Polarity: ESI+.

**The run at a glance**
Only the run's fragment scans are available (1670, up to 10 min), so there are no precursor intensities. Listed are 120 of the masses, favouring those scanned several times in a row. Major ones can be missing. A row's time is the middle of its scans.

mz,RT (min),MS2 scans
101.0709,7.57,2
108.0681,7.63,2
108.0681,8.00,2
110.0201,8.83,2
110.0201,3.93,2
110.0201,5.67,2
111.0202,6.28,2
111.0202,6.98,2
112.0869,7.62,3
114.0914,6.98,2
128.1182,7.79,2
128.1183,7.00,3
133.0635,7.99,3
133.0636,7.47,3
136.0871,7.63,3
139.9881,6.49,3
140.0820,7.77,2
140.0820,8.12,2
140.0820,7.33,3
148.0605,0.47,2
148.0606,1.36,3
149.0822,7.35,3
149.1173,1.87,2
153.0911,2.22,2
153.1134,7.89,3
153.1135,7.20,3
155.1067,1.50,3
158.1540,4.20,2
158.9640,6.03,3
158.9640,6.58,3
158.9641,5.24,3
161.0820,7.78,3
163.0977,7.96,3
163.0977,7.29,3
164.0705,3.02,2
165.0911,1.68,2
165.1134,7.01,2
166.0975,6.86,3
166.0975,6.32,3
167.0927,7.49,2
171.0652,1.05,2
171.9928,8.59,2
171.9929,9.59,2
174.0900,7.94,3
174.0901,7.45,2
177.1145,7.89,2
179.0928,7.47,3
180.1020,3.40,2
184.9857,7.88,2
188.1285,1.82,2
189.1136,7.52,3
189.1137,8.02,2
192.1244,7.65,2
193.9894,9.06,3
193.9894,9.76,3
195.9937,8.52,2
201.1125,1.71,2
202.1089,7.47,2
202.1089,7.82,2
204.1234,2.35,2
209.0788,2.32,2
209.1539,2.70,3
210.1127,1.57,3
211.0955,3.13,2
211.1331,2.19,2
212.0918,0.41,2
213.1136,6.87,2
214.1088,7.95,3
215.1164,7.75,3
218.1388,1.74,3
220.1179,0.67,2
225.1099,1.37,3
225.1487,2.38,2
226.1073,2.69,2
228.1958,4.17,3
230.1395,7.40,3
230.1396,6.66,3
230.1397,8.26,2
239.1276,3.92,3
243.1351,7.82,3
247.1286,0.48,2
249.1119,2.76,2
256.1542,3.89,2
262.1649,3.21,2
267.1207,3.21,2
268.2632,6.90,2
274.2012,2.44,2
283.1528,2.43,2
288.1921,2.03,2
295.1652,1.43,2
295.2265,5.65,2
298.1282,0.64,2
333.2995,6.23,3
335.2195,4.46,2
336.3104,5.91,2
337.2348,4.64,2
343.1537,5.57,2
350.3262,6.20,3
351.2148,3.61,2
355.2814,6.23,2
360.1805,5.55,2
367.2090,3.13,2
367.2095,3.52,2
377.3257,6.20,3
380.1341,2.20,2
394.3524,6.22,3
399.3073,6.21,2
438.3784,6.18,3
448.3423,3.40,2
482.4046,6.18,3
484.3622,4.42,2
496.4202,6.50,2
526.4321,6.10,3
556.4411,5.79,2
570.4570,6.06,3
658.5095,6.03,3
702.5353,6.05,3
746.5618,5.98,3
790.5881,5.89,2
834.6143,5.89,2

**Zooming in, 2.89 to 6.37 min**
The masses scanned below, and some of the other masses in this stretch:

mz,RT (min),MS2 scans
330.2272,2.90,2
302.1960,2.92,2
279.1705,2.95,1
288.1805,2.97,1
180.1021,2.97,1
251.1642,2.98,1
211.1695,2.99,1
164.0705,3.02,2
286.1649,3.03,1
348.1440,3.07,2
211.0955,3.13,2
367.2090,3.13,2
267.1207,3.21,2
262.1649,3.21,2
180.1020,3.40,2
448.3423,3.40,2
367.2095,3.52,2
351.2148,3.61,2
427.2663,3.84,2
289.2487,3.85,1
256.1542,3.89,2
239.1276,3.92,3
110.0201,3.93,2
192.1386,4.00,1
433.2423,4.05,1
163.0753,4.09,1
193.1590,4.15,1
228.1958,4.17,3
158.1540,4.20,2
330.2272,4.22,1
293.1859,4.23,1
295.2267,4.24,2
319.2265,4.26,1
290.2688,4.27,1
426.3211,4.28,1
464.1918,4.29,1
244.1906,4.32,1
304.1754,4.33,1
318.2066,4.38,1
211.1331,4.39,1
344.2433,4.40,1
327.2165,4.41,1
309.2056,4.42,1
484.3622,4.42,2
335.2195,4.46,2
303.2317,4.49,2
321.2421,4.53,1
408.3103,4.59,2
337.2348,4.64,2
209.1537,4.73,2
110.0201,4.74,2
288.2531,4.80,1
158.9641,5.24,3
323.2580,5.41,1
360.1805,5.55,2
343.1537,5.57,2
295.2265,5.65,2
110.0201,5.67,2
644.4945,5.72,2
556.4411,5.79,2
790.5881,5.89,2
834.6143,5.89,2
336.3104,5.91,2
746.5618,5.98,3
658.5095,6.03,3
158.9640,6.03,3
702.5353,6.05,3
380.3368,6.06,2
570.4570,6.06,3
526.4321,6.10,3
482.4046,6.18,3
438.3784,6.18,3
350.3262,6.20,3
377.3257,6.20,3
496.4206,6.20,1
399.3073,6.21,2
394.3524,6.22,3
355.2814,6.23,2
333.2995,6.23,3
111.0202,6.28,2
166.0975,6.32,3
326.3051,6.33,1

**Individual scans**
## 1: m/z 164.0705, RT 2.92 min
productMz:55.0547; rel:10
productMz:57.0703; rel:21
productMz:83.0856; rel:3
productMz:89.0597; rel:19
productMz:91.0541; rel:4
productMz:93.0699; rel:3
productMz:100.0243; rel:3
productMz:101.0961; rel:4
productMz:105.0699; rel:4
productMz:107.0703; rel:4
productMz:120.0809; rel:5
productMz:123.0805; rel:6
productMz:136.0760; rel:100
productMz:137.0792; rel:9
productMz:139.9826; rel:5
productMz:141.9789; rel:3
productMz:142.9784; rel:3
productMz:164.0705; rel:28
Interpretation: Composition C9H10NO2+; not identified further. (p = 1.00).
Ranked candidates for C9H11NO3 [M+H-H2O]+:
  Tyrosine, NC(Cc1ccc(O)cc1)C(=O)O, p=0.15
  none of these, p=0.85
Peaks:
  164.0705: C9H10NO2+ (precursor)
  136.0760: C8H10NO+ loss of CO
  120.0809: C8H10N+ loss of CO2
  91.0541: C7H7+ loss of C2H3NO2
  55.0547: C4H7+ loss of C5H3NO2

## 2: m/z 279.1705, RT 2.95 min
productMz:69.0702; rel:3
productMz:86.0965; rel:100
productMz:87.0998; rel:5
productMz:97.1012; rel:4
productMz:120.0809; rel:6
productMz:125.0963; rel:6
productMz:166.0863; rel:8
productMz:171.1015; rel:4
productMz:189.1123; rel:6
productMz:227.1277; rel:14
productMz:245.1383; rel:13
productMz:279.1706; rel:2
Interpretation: C15H23N2O3+; most likely C15H22N2O3 as [M+H]+. No structure assigned. (p = 0.99).
Ranked candidates for C15H22N2O3 [M+H]+:
  H-Leu-Phe-OH, CC(C)CC(N)C(=O)NC(Cc1ccccc1)C(=O)O, p=0.06
  H-Ile-Phe, CCC(C)C(N)C(=O)NC(Cc1ccccc1)C(=O)O, p=0.04
  none of these, p=0.90
Peaks:
  279.1706: C15H23N2O3+ (precursor)
  166.0863: C9H12NO2+ loss of C6H11NO
  125.0963: C8H13O+ loss of C7H10N2O2
  120.0809: C8H10N+ loss of C7H13NO3
  97.1012: C7H13+ loss of C8H10N2O3
  86.0965: C5H12N+ loss of C10H11NO3

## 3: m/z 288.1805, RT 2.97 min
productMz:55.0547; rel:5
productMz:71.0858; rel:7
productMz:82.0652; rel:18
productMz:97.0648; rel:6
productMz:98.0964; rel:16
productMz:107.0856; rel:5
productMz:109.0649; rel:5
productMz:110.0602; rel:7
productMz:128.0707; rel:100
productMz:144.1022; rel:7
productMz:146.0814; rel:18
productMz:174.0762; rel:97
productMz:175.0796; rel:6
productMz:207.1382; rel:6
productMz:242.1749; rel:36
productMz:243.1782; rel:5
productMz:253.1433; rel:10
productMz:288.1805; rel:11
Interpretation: C14H26NO5+; most likely C14H25NO5 as [M+H]+. No structure assigned. (p = 0.95).
Peaks:
  288.1805: C14H26NO5+ (precursor)
  253.1433: C14H21O4+ loss of H2O + NH3
  242.1749: C13H24NO3+ loss of CH2O2
  207.1382: C13H19O2+
  174.0762: C7H12NO4+ loss of C7H14O
  146.0814: C6H12NO3+ loss of C8H14O2
  144.1022: C7H14NO2+ loss of C7H12O3
  128.0707: C6H10NO2+ loss of C8H16O3
  110.0602: C6H8NO+ loss of C8H18O4
  109.0649: C7H9O+ loss of C7H17NO4
  107.0856: C8H11+ loss of C6H15NO5
  98.0964: C6H12N+ loss of C8H14O5
  97.0648: C6H9O+ loss of C8H17NO4
  82.0652: C5H8N+
  71.0858: C5H11+
  55.0547: C4H7+

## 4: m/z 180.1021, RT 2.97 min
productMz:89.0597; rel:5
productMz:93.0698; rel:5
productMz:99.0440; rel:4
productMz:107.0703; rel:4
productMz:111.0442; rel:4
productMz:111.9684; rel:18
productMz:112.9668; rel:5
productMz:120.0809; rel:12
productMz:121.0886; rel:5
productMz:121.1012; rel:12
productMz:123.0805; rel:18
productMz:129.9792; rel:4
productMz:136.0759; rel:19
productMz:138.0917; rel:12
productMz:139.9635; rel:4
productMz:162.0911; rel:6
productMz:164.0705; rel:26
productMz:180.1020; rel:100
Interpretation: Composition C10H14NO2+; not identified further. (p = 1.00).
Peaks:
  180.1020: C10H14NO2+ (precursor)
  164.0705: C9H10NO2+ loss of CH4
  162.0911: C10H12NO+ loss of H2O
  138.0917: C8H12NO+ loss of C2H2O
  136.0759: C8H10NO+ loss of C2H4O
  123.0805: C8H11O+ loss of C2H3NO
  121.1012: C9H13+ loss of CHNO2
  121.0886: C8H11N+•
  120.0809: C8H10N+ loss of C2H4O2
  111.0442: C6H7O2+ loss of C4H7N
  99.0440: C5H7O2+ loss of C5H7N
  93.0698: C7H9+ loss of C3H5NO2

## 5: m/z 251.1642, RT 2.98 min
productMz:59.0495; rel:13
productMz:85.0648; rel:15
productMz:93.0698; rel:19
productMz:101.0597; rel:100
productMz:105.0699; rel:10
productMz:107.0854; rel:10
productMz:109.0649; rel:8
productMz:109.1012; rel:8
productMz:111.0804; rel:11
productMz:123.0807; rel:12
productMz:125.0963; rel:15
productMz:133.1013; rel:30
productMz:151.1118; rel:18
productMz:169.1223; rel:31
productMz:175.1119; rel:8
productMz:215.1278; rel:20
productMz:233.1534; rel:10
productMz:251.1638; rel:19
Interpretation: Composition C15H23O3+; not identified further. (p = 1.00).
Peaks:
  251.1638: C15H23O3+ (precursor)
  233.1534: C15H21O2+ loss of H2O
  175.1119: C12H15O+ loss of C3H8O2
  169.1223: C10H17O2+ loss of C5H6O
  151.1118: C10H15O+ loss of C5H8O2
  133.1013: C10H13+ loss of C5H10O3
  125.0963: C8H13O+ loss of C7H10O2
  123.0807: C8H11O+ loss of C7H12O2
  111.0804: C7H11O+ loss of C8H12O2
  109.1012: C8H13+ loss of C7H10O3
  109.0649: C7H9O+ loss of C8H14O2
  107.0854: C8H11+ loss of C7H12O3
  105.0699: C8H9+ loss of C7H14O3
  101.0597: C5H9O2+ loss of C10H14O
  93.0698: C7H9+ loss of C8H14O3
  85.0648: C5H9O+ loss of C10H14O2
  59.0495: C3H7O+ loss of C12H16O2

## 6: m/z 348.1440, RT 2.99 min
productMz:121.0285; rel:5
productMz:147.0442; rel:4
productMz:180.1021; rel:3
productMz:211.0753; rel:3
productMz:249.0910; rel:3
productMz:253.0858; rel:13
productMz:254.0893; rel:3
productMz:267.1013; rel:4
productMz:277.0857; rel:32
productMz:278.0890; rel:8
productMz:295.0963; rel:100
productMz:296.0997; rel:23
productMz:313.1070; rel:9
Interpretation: C18H22NO6+; most likely C18H18O6 as [M+NH4]+. No structure assigned. (p = 0.98).
Ranked candidates for C18H18O6 [M+NH4]+:
  O=C(O)CCc1ccc(Oc2cc(CCC(=O)O)ccc2O)cc1, p=0.09
  O=C(O)CCc1ccc(O)c(-c2cc(CCC(=O)O)ccc2O)c1, p=0.08
  O=C(O)CC(c1cccc(O)c1)C(CC(=O)O)c1cccc(O)c1 (in silico), p=0.03
  none of these, p=0.80
Peaks:
  313.1070: C18H17O5+ loss of H2O + NH3
  295.0963: C18H15O4+ loss of 2 H2O + NH3
  277.0857: C18H13O3+
  253.0858: C16H13O3+
  121.0285: C7H5O2+

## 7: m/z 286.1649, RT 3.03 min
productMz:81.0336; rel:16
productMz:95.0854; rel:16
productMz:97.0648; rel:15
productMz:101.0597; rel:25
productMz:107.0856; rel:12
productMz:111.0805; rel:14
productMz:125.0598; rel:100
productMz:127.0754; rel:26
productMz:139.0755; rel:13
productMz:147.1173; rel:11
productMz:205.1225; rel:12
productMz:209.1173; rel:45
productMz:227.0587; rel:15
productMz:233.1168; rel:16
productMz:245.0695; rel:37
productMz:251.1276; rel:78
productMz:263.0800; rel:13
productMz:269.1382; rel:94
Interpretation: Composition C14H24NO5+; not identified further. (p = 1.00).
Peaks:
  269.1382: C14H21O5+ loss of NH3
  251.1276: C14H19O4+ loss of H2O + NH3
  233.1168: C14H17O3+ loss of 2 H2O + NH3
  209.1173: C12H17O3+ loss of C2H7NO2
  205.1225: C13H17O2+
  147.1173: C11H15+ loss of C3H9NO5
  139.0755: C8H11O2+ loss of C6H13NO3
  127.0754: C7H11O2+ loss of C7H13NO3
  125.0598: C7H9O2+ loss of C7H15NO3
  111.0805: C7H11O+ loss of C7H13NO4
  107.0856: C8H11+ loss of C6H13NO5
  101.0597: C5H9O2+ loss of C9H15NO3
  97.0648: C6H9O+ loss of C8H15NO4
  95.0854: C7H11+ loss of C7H13NO5
  81.0336: C5H5O+

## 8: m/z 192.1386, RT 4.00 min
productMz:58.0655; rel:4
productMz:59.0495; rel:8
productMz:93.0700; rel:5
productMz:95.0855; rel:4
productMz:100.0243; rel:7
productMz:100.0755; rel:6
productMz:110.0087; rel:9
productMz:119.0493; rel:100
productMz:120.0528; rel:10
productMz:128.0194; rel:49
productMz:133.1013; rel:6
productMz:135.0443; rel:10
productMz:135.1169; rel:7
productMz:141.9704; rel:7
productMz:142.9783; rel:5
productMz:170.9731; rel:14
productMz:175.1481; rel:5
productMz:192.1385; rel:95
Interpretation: Composition C12H18NO+; not identified further. (p = 1.00).
Peaks:
  192.1385: C12H18NO+ (precursor)
  135.1169: C10H15+ loss of C2H3NO
  133.1013: C10H13+ loss of C2H5NO
  119.0493: C8H7O+ loss of C4H11N
  100.0755: C5H10NO+ loss of C7H8
  93.0700: C7H9+ loss of C5H9NO
  59.0495: C3H7O+ loss of C9H11N
  58.0655: C3H8N+ loss of C9H10O

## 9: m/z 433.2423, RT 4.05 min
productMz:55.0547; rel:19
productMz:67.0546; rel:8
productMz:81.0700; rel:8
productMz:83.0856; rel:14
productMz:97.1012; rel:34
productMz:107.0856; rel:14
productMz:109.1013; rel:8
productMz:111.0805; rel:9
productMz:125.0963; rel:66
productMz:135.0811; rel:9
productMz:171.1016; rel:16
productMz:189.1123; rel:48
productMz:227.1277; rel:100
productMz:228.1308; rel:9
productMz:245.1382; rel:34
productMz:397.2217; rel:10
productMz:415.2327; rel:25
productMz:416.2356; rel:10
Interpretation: Ion formula probably C21H37O9+.
Peaks:
  415.2327: C21H35O8+ loss of H2O
  397.2217: C21H33O7+ loss of 2 H2O
  245.1382: C12H21O5+ loss of C9H16O4
  227.1277: C12H19O4+
  189.1123: C9H17O4+
  171.1016: C9H15O3+
  135.0811: C9H11O+
  125.0963: C8H13O+
  111.0805: C7H11O+
  109.1013: C8H13+
  107.0856: C8H11+
  97.1012: C7H13+
  83.0856: C6H11+
  81.0700: C6H9+
  67.0546: C5H7+
  55.0547: C4H7+

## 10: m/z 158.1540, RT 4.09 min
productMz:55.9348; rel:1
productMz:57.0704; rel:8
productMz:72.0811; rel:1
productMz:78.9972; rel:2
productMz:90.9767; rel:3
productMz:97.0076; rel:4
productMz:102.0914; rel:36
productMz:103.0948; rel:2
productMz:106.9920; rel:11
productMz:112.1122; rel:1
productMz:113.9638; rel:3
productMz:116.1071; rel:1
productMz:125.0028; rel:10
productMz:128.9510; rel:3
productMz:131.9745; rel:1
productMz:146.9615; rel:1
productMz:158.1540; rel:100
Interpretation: Composition C9H20NO+; not identified further. (p = 1.00).
Peaks:
  158.1540: C9H20NO+ (precursor)
  102.0914: C5H12NO+ loss of C4H8
  57.0704: C4H9+ loss of C5H11NO

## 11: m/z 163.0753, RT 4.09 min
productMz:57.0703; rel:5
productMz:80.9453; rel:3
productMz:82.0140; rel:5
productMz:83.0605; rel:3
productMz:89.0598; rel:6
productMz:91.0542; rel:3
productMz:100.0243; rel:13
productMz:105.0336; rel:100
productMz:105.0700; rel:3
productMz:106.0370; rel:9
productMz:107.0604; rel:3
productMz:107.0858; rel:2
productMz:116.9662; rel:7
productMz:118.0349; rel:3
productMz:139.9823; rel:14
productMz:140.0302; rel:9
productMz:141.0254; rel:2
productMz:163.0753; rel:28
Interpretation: Composition C10H11O2+; not identified further. Possibly formed in the source. (p = 0.94).
Peaks:
  163.0753: C10H11O2+ (precursor)
  105.0336: C7H5O+ loss of C3H6O

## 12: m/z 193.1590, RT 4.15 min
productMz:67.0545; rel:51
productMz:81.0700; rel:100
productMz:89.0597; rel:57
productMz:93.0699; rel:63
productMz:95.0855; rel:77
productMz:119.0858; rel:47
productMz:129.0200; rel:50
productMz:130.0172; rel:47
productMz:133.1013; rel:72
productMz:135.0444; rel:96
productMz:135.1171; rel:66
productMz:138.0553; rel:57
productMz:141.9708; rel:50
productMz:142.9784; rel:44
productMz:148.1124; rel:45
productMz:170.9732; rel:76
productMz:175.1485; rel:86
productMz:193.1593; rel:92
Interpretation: Composition C13H21O+; not identified further. Possibly formed in the source. (p = 0.98).
Peaks:
  193.1593: C13H21O+ (precursor)
  175.1485: C13H19+ loss of H2O
  135.1171: C10H15+ loss of C3H6O
  133.1013: C10H13+ loss of C3H8O
  119.0858: C9H11+ loss of C4H10O
  95.0855: C7H11+ loss of C6H10O
  93.0699: C7H9+ loss of C6H12O
  81.0700: C6H9+ loss of C7H12O
  67.0545: C5H7+ loss of C8H14O

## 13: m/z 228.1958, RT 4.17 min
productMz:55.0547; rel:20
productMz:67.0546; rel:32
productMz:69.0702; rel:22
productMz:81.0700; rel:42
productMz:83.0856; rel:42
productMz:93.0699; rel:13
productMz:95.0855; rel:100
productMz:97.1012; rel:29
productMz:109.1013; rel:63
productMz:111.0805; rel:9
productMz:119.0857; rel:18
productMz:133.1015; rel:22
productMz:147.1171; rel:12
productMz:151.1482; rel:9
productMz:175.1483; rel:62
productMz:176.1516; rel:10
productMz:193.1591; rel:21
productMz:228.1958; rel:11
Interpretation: Composition C13H26NO2+; not identified further. (p = 1.00).
Peaks:
  228.1958: C13H26NO2+ (precursor)
  193.1591: C13H21O+ loss of H2O + NH3
  175.1483: C13H19+ loss of 2 H2O + NH3
  151.1482: C11H19+ loss of C2H7NO2
  147.1171: C11H15+
  133.1015: C10H13+
  119.0857: C9H11+
  111.0805: C7H11O+ loss of C6H15NO
  109.1013: C8H13+ loss of C5H13NO2
  97.1012: C7H13+ loss of C6H13NO2
  95.0855: C7H11+ loss of C6H15NO2
  93.0699: C7H9+
  83.0856: C6H11+ loss of C7H15NO2
  81.0700: C6H9+ loss of C7H17NO2
  69.0702: C5H9+ loss of C8H17NO2
  67.0546: C5H7+ loss of C8H19NO2
  55.0547: C4H7+ loss of C9H19NO2

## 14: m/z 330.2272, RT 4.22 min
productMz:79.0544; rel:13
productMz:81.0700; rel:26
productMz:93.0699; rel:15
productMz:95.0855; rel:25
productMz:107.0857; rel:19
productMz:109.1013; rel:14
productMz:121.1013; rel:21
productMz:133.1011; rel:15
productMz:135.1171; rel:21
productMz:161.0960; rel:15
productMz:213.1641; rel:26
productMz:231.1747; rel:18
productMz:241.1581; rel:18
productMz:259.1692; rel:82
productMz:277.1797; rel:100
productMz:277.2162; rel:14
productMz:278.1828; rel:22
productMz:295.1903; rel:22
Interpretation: C17H32NO5+; most likely C17H28O5 as [M+NH4]+. No structure assigned. (p = 0.89).
Peaks:
  295.1903: C17H27O4+ loss of H2O + NH3
  277.1797: C17H25O3+ loss of 2 H2O + NH3
  259.1692: C17H23O2+
  241.1581: C17H21O+
  231.1747: C16H23O+
  213.1641: C16H21+
  161.0960: C11H13O+
  135.1171: C10H15+ loss of C7H17NO5
  133.1011: C10H13+
  121.1013: C9H13+
  109.1013: C8H13+
  107.0857: C8H11+
  95.0855: C7H11+
  93.0699: C7H9+
  81.0700: C6H9+
  79.0544: C6H7+

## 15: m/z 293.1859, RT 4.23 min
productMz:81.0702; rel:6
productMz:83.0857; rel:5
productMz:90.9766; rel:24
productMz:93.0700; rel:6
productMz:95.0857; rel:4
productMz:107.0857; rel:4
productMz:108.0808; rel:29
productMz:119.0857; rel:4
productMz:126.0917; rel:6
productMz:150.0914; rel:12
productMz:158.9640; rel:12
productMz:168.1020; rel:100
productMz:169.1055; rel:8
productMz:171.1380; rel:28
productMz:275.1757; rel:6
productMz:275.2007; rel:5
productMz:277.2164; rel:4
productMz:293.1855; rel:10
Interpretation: Composition C16H25N2O3+; not identified further. (p = 0.98).
Peaks:
  293.1855: C16H25N2O3+ (precursor)
  275.1757: C16H23N2O2+ loss of H2O
  171.1380: C10H19O2+ loss of C6H6N2O
  168.1020: C9H14NO2+ loss of C7H11NO
  150.0914: C9H12NO+ loss of C7H13NO2
  126.0917: C7H12NO+ loss of C9H13NO2
  108.0808: C7H10N+ loss of C9H15NO3
  107.0857: C8H11+ loss of C8H14N2O3
  95.0857: C7H11+ loss of C9H14N2O3
  93.0700: C7H9+
  83.0857: C6H11+
  81.0702: C6H9+

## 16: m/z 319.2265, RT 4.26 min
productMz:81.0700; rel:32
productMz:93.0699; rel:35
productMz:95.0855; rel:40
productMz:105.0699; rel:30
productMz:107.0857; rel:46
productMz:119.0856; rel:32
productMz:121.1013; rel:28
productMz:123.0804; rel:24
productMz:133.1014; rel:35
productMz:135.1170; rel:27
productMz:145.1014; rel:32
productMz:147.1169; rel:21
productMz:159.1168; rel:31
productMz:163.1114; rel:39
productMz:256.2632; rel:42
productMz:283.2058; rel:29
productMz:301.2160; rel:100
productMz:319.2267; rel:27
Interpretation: Composition C20H31O3+; not identified further. (p = 1.00).
Peaks:
  319.2267: C20H31O3+ (precursor)
  301.2160: C20H29O2+ loss of H2O
  283.2058: C20H27O+ loss of 2 H2O
  163.1114: C11H15O+ loss of C9H16O2
  159.1168: C12H15+ loss of C8H16O3
  147.1169: C11H15+ loss of C9H16O3
  145.1014: C11H13+ loss of C9H18O3
  135.1170: C10H15+ loss of C10H16O3
  133.1014: C10H13+ loss of C10H18O3
  123.0804: C8H11O+ loss of C12H20O2
  121.1013: C9H13+ loss of C11H18O3
  119.0856: C9H11+
  107.0857: C8H11+
  105.0699: C8H9+
  95.0855: C7H11+
  93.0699: C7H9+
  81.0700: C6H9+

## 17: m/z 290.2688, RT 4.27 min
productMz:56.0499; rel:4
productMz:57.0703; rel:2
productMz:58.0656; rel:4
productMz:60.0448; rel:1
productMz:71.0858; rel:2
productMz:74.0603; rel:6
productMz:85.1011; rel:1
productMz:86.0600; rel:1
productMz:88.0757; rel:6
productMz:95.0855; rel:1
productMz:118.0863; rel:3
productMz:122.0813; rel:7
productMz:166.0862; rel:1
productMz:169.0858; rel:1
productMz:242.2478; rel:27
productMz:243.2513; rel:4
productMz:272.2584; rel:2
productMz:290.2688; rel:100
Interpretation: Composition C16H36NO3+; not identified further. (p = 0.99).
Peaks:
  290.2688: C16H36NO3+ (precursor)
  272.2584: C16H34NO2+ loss of H2O
  242.2478: C15H32NO+ loss of CH4O2
  122.0813: C4H12NO3+ loss of C12H24
  118.0863: C5H12NO2+ loss of C11H24O
  88.0757: C4H10NO+
  86.0600: C4H8NO+
  74.0603: C3H8NO+
  71.0858: C5H11+
  58.0656: C3H8N+
  57.0703: C4H9+
  56.0499: C3H6N+

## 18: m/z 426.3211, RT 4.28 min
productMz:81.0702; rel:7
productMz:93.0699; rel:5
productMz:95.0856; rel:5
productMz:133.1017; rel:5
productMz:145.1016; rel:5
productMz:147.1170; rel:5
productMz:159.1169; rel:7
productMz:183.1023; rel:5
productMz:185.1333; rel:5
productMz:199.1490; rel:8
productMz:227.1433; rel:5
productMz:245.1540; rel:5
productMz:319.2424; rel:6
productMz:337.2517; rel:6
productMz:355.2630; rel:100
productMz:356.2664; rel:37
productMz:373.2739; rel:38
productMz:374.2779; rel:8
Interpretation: cholic acid, CC(CCC(=O)O)C1CCC2C3C(O)CC4CC(O)CCC4(C)C3CC(O)C12C or a close isomer (C24H40O5, [M+NH4]+). (p = 0.97). Likely class: Steroids and steroid derivatives.
Ranked candidates for C24H40O5 [M+NH4]+:
  cholic acid, CC(CCC(=O)O)C1CCC2C3C(O)CC4CC(O)CCC4(C)C3CC(O)C12C, p=0.44
  Muricholic acid, CC(CCC(=O)O)C1CCC2C3C(O)C(O)C4CC(O)CCC4(C)C3CCC12C, p=0.10
  CC(CCC(=O)O)C1C(O)CC2C3C(O)CC4CCCCC4(C)C3CC(O)C21C, p=0.07
  CC(CCC(=O)O)C1CC(O)C2C3CCC4CC(O)CCC4(C)C3C(O)CC12C, p=0.05
  1,3,12-Trihydroxycholan-24-oic acid, CC(CCC(=O)O)C1CCC2C3CCC4CC(O)CC(O)C4(C)C3CC(O)C12C, p=0.04
  none of these, p=0.30
Peaks:
  373.2739: C24H37O3+ loss of 2 H2O + NH3
  355.2630: C24H35O2+
  337.2517: C24H33O+
  227.1433: C16H19O+
  199.1490: C15H19+
  185.1333: C14H17+
  183.1023: C10H15O3+
  159.1169: C12H15+
  147.1170: C11H15+
  145.1016: C11H13+
  133.1017: C10H13+
  95.0856: C7H11+
  93.0699: C7H9+
  81.0702: C6H9+

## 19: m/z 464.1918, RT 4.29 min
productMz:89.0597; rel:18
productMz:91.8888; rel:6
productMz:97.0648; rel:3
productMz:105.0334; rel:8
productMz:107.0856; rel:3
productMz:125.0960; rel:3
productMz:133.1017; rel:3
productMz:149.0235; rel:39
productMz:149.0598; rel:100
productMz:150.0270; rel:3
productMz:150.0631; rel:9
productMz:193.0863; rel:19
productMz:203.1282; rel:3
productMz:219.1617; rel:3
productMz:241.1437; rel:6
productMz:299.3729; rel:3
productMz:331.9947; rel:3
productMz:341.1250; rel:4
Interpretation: C23H30NO9+; most likely C23H26O9 as [M+NH4]+. No structure assigned. (p = 0.97).
Ranked candidates for C23H26O9 [M+NH4]+:
  O=C(OCCOCCOC(=O)c1ccccc1C(=O)OCCOCCO)c1ccccc1 (in silico), p=0.23
  none of these, p=0.77
Peaks:
  241.1437: C13H21O4+
  193.0863: C11H13O3+
  149.0598: C9H9O2+
  149.0235: C8H5O3+
  105.0334: C7H5O+
  89.0597: C4H9O2+

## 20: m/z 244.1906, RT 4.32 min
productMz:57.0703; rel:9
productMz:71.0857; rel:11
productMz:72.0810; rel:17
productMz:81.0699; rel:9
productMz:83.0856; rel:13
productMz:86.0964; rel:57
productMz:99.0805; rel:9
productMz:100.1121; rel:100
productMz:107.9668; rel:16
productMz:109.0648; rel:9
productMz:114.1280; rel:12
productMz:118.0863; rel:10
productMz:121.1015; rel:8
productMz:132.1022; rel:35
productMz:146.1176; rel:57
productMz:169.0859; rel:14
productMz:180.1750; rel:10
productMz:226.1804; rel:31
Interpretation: C13H26NO3+; most likely C13H25NO3 as [M+H]+. No structure assigned. (p = 0.84).
Ranked candidates for C13H25NO3 [M+H]+:
  CCCCCC(=O)NC(CCCCC)C(=O)O (in silico), p=0.19
  none of these, p=0.81
Peaks:
  226.1804: C13H24NO2+ loss of H2O
  180.1750: C12H22N+ loss of CH2O2 + H2O
  146.1176: C7H16NO2+ loss of C6H10O
  132.1022: C6H14NO2+ loss of C7H12O
  121.1015: C9H13+
  118.0863: C5H12NO2+ loss of C8H14O
  114.1280: C7H16N+ loss of C6H10O3
  109.0648: C7H9O+
  100.1121: C6H14N+ loss of C7H12O3
  99.0805: C6H11O+ loss of C7H15NO2
  86.0964: C5H12N+ loss of C8H14O3
  83.0856: C6H11+ loss of C7H15NO3
  81.0699: C6H9+ loss of C7H17NO3
  72.0810: C4H10N+ loss of C9H16O3
  71.0857: C5H11+ loss of C8H15NO3
  57.0703: C4H9+ loss of C9H17NO3

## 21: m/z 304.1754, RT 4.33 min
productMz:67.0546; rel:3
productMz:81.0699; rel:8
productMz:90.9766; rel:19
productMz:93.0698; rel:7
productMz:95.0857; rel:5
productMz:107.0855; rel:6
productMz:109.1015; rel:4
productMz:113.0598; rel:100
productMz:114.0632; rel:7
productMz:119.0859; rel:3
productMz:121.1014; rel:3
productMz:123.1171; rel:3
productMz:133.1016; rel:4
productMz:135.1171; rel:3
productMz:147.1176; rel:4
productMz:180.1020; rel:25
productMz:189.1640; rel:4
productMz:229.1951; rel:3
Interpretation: C14H26NO6+; most likely C14H22O6 as [M+NH4]+. No structure assigned. (p = 0.91).
Ranked candidates for C14H22O6 [M+NH4]+:
  C=C(C)C(=O)OCCOCCOCCOC(=O)C(=C)C, p=0.51
  C=C(C)C(=O)OC(C)OC(C)OC(C)OC(=O)C(=C)C, p=0.03
  none of these, p=0.46
Peaks:
  113.0598: C6H9O2+ loss of C8H17NO4
  107.0855: C8H11+ loss of C6H15NO6
  95.0857: C7H11+
  93.0698: C7H9+
  81.0699: C6H9+

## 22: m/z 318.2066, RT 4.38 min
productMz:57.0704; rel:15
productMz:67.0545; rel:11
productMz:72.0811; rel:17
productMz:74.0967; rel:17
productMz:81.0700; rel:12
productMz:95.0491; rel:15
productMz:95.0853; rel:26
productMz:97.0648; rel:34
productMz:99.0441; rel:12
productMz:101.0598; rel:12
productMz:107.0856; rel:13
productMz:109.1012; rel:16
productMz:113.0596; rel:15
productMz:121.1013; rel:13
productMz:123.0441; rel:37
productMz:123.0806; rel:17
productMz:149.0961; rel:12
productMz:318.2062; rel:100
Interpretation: Ion formula probably C19H28NO3+. (p = 0.88).
Peaks:
  318.2062: C19H28NO3+ (precursor)
  149.0961: C10H13O+ loss of C9H15NO2
  123.0806: C8H11O+ loss of C11H17NO2
  123.0441: C7H7O2+ loss of C12H21NO
  121.1013: C9H13+ loss of C10H15NO3
  113.0596: C6H9O2+
  109.1012: C8H13+
  107.0856: C8H11+
  101.0598: C5H9O2+
  99.0441: C5H7O2+
  97.0648: C6H9O+
  95.0853: C7H11+
  95.0491: C6H7O+
  81.0700: C6H9+
  74.0967: C4H12N+
  72.0811: C4H10N+
  67.0545: C5H7+
  57.0704: C4H9+

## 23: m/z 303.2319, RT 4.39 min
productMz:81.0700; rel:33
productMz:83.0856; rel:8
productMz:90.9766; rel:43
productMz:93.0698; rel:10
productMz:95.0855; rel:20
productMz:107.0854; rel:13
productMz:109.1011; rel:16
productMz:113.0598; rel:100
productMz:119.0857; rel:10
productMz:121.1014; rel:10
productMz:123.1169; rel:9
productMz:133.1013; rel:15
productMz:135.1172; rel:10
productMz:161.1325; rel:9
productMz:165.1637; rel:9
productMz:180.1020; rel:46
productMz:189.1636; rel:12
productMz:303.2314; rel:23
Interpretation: Composition C20H31O2+; not identified further. (p = 1.00).
Peaks:
  303.2314: C20H31O2+ (precursor)
  189.1636: C14H21+ loss of C6H10O2
  165.1637: C12H21+ loss of C8H10O2
  161.1325: C12H17+ loss of C8H14O2
  135.1172: C10H15+ loss of C10H16O2
  133.1013: C10H13+ loss of C10H18O2
  123.1169: C9H15+ loss of C11H16O2
  121.1014: C9H13+ loss of C11H18O2
  119.0857: C9H11+ loss of C11H20O2
  113.0598: C6H9O2+ loss of C14H22
  109.1011: C8H13+ loss of C12H18O2
  107.0854: C8H11+ loss of C12H20O2
  95.0855: C7H11+
  93.0698: C7H9+
  83.0856: C6H11+
  81.0700: C6H9+

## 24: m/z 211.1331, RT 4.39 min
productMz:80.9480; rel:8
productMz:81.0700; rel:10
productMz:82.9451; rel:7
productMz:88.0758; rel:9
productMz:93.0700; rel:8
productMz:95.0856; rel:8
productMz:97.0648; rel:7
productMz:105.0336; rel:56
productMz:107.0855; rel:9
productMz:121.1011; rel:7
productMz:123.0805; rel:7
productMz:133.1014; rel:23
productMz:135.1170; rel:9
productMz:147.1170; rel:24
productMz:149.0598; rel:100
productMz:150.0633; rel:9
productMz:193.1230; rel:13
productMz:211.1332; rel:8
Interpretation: Composition C12H19O3+; not identified further. (p = 1.00).
Peaks:
  211.1332: C12H19O3+ (precursor)
  193.1230: C12H17O2+ loss of H2O
  149.0598: C9H9O2+
  147.1170: C11H15+ loss of CH2O2 + H2O
  135.1170: C10H15+ loss of C2H4O3
  133.1014: C10H13+ loss of C2H6O3
  123.0805: C8H11O+ loss of C4H8O2
  121.1011: C9H13+ loss of C3H6O3
  107.0855: C8H11+ loss of C4H8O3
  105.0336: C7H5O+
  97.0648: C6H9O+ loss of C6H10O2
  95.0856: C7H11+ loss of C5H8O3
  93.0700: C7H9+ loss of C5H10O3
  81.0700: C6H9+ loss of C6H10O3

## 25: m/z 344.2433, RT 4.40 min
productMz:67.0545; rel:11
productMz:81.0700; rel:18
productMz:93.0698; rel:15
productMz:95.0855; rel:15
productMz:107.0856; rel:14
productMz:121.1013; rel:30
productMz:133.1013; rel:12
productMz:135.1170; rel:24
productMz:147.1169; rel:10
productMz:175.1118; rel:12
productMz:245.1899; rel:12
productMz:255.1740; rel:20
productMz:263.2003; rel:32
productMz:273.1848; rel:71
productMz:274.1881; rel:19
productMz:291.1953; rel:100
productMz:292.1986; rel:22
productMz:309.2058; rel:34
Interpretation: C18H34NO5+; most likely C18H30O5 as [M+NH4]+. No structure assigned. (p = 0.99).
Peaks:
  309.2058: C18H29O4+ loss of H2O + NH3
  291.1953: C18H27O3+ loss of 2 H2O + NH3
  273.1848: C18H25O2+
  263.2003: C17H27O2+
  255.1740: C18H23O+
  245.1899: C17H25O+
  175.1118: C12H15O+
  147.1169: C11H15+
  135.1170: C10H15+
  133.1013: C10H13+
  121.1013: C9H13+
  107.0856: C8H11+
  95.0855: C7H11+
  93.0698: C7H9+
  81.0700: C6H9+
  67.0545: C5H7+

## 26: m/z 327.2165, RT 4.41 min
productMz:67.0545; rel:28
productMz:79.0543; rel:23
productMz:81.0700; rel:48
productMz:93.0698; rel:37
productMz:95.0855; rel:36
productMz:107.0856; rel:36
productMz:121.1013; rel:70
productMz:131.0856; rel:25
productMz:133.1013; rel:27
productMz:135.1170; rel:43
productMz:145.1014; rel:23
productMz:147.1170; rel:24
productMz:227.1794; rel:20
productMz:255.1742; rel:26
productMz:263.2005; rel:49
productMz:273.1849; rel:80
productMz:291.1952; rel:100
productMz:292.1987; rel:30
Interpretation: Elutes with scan 25, and the two masses fit one molecule, C18H30O5, as [M+NH4]+ there and [M+H]+ here. The ion is then C18H31O5+.
Peaks:
  291.1952: C18H27O3+ loss of 2 H2O
  273.1849: C18H25O2+ loss of 3 H2O
  255.1742: C18H23O+
  147.1170: C11H15+ loss of C7H16O5
  145.1014: C11H13+
  135.1170: C10H15+ loss of C8H16O5
  133.1013: C10H13+ loss of C8H18O5
  131.0856: C10H11+
  121.1013: C9H13+
  107.0856: C8H11+
  95.0855: C7H11+
  93.0698: C7H9+
  81.0700: C6H9+
  79.0543: C6H7+
  67.0545: C5H7+

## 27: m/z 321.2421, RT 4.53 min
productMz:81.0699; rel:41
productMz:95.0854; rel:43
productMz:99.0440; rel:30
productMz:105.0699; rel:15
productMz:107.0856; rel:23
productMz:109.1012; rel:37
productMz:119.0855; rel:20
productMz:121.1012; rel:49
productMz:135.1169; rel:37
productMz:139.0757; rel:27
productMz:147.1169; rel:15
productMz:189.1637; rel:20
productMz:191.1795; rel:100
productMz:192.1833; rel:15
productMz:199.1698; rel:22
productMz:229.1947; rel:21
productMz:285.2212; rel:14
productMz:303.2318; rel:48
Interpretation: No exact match. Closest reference: FA 20:3 ([M+H-H2O]+ 289.2526), shifted by +31.9898 (+O2). Ion formula C20H33O3+. The link is tentative.
Peaks:
  303.2318: C20H31O2+ loss of H2O
  191.1795: C14H23+ loss of C6H10O3
  189.1637: C14H21+ loss of C6H12O3
  147.1169: C11H15+ loss of C9H18O3
  139.0757: C8H11O2+ loss of C12H22O
  135.1169: C10H15+ loss of C10H18O3
  121.1012: C9H13+
  119.0855: C9H11+
  109.1012: C8H13+
  107.0856: C8H11+
  105.0699: C8H9+
  99.0440: C5H7O2+
  95.0854: C7H11+
  81.0699: C6H9+

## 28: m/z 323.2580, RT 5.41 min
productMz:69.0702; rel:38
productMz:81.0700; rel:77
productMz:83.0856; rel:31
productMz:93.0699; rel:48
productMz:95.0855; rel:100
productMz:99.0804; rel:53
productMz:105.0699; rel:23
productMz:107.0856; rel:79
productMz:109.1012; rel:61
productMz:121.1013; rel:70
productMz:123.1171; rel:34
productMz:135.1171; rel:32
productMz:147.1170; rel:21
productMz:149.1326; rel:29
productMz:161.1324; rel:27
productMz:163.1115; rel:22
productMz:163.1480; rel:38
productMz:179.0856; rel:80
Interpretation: Composition C20H35O3+; not identified further. (p = 1.00).
Peaks:
  163.1480: C12H19+ loss of C8H16O3
  163.1115: C11H15O+ loss of C9H20O2
  161.1324: C12H17+ loss of C8H18O3
  149.1326: C11H17+ loss of C9H18O3
  147.1170: C11H15+ loss of C9H20O3
  135.1171: C10H15+ loss of C10H20O3
  123.1171: C9H15+
  121.1013: C9H13+
  109.1012: C8H13+
  107.0856: C8H11+
  105.0699: C8H9+
  99.0804: C6H11O+
  95.0855: C7H11+
  93.0699: C7H9+
  83.0856: C6H11+
  81.0700: C6H9+
  69.0702: C5H9+

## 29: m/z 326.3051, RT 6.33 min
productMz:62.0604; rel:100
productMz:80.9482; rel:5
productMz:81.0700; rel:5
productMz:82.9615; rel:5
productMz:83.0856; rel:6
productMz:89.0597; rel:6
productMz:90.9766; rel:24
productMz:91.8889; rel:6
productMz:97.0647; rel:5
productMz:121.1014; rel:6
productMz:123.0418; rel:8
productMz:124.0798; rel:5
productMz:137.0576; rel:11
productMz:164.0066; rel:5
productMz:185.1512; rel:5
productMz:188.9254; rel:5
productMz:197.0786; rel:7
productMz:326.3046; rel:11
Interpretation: Fragments are those of a N-acylethanolamine. Mass fits NAE 18:1, C20H39NO2, as [M+H]+.
Peaks:
  326.3046: C20H40NO2+ (precursor)
  121.1014: C9H13+
  97.0647: C6H9O+
  83.0856: C6H11+
  81.0700: C6H9+
  62.0604: C2H8NO+

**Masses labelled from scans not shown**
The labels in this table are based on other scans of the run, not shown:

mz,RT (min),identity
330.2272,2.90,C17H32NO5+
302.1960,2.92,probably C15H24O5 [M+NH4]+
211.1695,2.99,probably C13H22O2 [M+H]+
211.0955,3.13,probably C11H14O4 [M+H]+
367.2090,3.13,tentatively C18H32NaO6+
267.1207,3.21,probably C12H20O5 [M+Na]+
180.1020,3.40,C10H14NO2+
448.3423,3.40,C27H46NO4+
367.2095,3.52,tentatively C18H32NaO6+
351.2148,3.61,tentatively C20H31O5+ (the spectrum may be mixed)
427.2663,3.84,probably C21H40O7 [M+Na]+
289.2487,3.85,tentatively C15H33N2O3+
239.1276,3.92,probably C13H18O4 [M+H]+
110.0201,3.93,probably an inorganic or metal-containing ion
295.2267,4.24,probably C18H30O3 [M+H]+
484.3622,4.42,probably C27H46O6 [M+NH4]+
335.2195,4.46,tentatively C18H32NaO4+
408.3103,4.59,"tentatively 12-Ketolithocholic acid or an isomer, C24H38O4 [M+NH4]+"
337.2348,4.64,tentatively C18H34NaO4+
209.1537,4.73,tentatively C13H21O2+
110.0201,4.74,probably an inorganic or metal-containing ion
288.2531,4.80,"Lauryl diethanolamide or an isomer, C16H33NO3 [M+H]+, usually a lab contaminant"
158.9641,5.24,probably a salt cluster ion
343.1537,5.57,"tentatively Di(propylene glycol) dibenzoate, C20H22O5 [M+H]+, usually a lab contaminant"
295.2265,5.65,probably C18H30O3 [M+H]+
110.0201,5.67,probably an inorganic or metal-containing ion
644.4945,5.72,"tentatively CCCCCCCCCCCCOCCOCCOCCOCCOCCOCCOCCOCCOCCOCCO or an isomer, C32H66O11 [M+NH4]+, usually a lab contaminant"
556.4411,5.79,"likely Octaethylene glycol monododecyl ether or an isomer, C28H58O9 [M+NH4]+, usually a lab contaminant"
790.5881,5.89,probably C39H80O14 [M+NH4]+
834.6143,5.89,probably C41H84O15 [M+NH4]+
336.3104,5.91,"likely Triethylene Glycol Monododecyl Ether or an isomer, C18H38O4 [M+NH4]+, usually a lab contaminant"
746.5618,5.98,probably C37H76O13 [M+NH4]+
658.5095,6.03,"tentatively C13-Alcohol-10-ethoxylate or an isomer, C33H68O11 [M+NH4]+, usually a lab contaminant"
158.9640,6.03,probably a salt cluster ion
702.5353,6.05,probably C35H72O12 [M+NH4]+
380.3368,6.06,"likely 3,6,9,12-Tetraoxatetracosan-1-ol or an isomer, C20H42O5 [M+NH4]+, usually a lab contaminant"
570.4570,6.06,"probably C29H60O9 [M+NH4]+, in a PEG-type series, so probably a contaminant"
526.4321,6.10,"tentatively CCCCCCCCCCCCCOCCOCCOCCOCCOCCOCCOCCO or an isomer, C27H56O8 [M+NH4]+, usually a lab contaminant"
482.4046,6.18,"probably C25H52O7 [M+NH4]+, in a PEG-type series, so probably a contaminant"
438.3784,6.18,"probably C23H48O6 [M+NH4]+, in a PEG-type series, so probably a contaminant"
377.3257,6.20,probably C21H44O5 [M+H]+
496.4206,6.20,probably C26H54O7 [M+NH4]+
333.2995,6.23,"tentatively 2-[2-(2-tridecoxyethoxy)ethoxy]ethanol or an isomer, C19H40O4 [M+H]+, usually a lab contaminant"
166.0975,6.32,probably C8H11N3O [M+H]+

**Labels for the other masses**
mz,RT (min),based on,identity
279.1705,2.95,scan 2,probably C15H22N2O3 [M+H]+
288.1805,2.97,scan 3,probably C14H25NO5 [M+H]+
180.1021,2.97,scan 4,C10H14NO2+
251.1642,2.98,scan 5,C15H23O3+
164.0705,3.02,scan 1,C9H10NO2+
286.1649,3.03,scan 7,C14H24NO5+
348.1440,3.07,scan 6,probably C18H18O6 [M+NH4]+
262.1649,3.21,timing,probably [M+NH4]+ of the molecule that gives 267.1207 (C12H20O5)
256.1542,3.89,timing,probably [M+NH4]+ of the molecule that gives 239.1276 (C13H18O4)
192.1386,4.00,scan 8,C12H18NO+
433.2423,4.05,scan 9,tentatively C21H37O9+
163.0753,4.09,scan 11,C10H11O2+
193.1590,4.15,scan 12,C13H21O+
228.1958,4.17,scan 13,C13H26NO2+
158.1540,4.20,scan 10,C9H20NO+
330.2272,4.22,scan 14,probably C17H28O5 [M+NH4]+
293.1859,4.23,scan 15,C16H25N2O3+
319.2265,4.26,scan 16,C20H31O3+
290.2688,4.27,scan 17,C16H36NO3+
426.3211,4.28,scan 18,"cholic acid or an isomer, C24H40O5 [M+NH4]+"
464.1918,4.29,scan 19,probably C23H26O9 [M+NH4]+
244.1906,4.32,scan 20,probably C13H25NO3 [M+H]+
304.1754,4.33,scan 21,probably C14H22O6 [M+NH4]+
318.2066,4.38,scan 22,tentatively C19H28NO3+
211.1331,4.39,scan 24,C12H19O3+
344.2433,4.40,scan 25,probably C18H30O5 [M+NH4]+
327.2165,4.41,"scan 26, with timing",probably [M+H]+ of the molecule that gives 344.2433 (C18H30O5)
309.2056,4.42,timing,probably [M+H-H2O]+ of the molecule that gives 344.2433 (C18H30O5)
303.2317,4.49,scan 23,C20H31O2+
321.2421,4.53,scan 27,C20H33O3+
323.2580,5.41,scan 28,C20H35O3+
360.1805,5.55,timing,"probably [M+NH4]+ of the molecule that gives 343.1537 (tentatively Di(propylene glycol) dibenzoate), usually a lab contaminant"
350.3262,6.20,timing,"probably [M+NH4]+ of the molecule that gives 333.2995 (tentatively 2-[2-(2-tridecoxyethoxy)ethoxy]ethanol or an isomer), usually a lab contaminant"
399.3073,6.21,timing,probably [M+Na]+ of the molecule that gives 377.3257 (C21H44O5)
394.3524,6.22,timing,probably [M+NH4]+ of the molecule that gives 377.3257 (C21H44O5)
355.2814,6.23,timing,"probably [M+Na]+ of the molecule that gives 333.2995 (tentatively 2-[2-(2-tridecoxyethoxy)ethoxy]ethanol or an isomer), usually a lab contaminant"
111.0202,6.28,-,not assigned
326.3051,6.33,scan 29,"NAE 18:1, C20H39NO2 [M+H]+"

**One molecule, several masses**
- At 3.21 min, 2 masses probably come from one molecule, C12H20O5: 267.1207 [M+Na]+ and 262.1649 [M+NH4]+.
- At 3.92 min, 2 masses probably come from one molecule, C13H18O4: 239.1276 [M+H]+ and 256.1542 [M+NH4]+.
- At 4.40 min, 3 masses probably come from one molecule, C18H30O5: 344.2433 [M+NH4]+, 327.2165 [M+H]+ and 309.2056 [M+H-H2O]+.
- At 5.57 min, 2 masses probably come from one molecule, tentatively Di(propylene glycol) dibenzoate (C20H22O5), usually a lab contaminant: 343.1537 [M+H]+ and 360.1805 [M+NH4]+.
- At 6.20 min, 3 masses probably come from one molecule, C21H44O5: 377.3257 [M+H]+, 399.3073 [M+Na]+ and 394.3524 [M+NH4]+.
- At 6.23 min, 3 masses probably come from one molecule, tentatively 2-[2-(2-tridecoxyethoxy)ethoxy]ethanol or an isomer (C19H40O4), usually a lab contaminant: 333.2995 [M+H]+, 355.2814 [M+Na]+ and 350.3262 [M+NH4]+.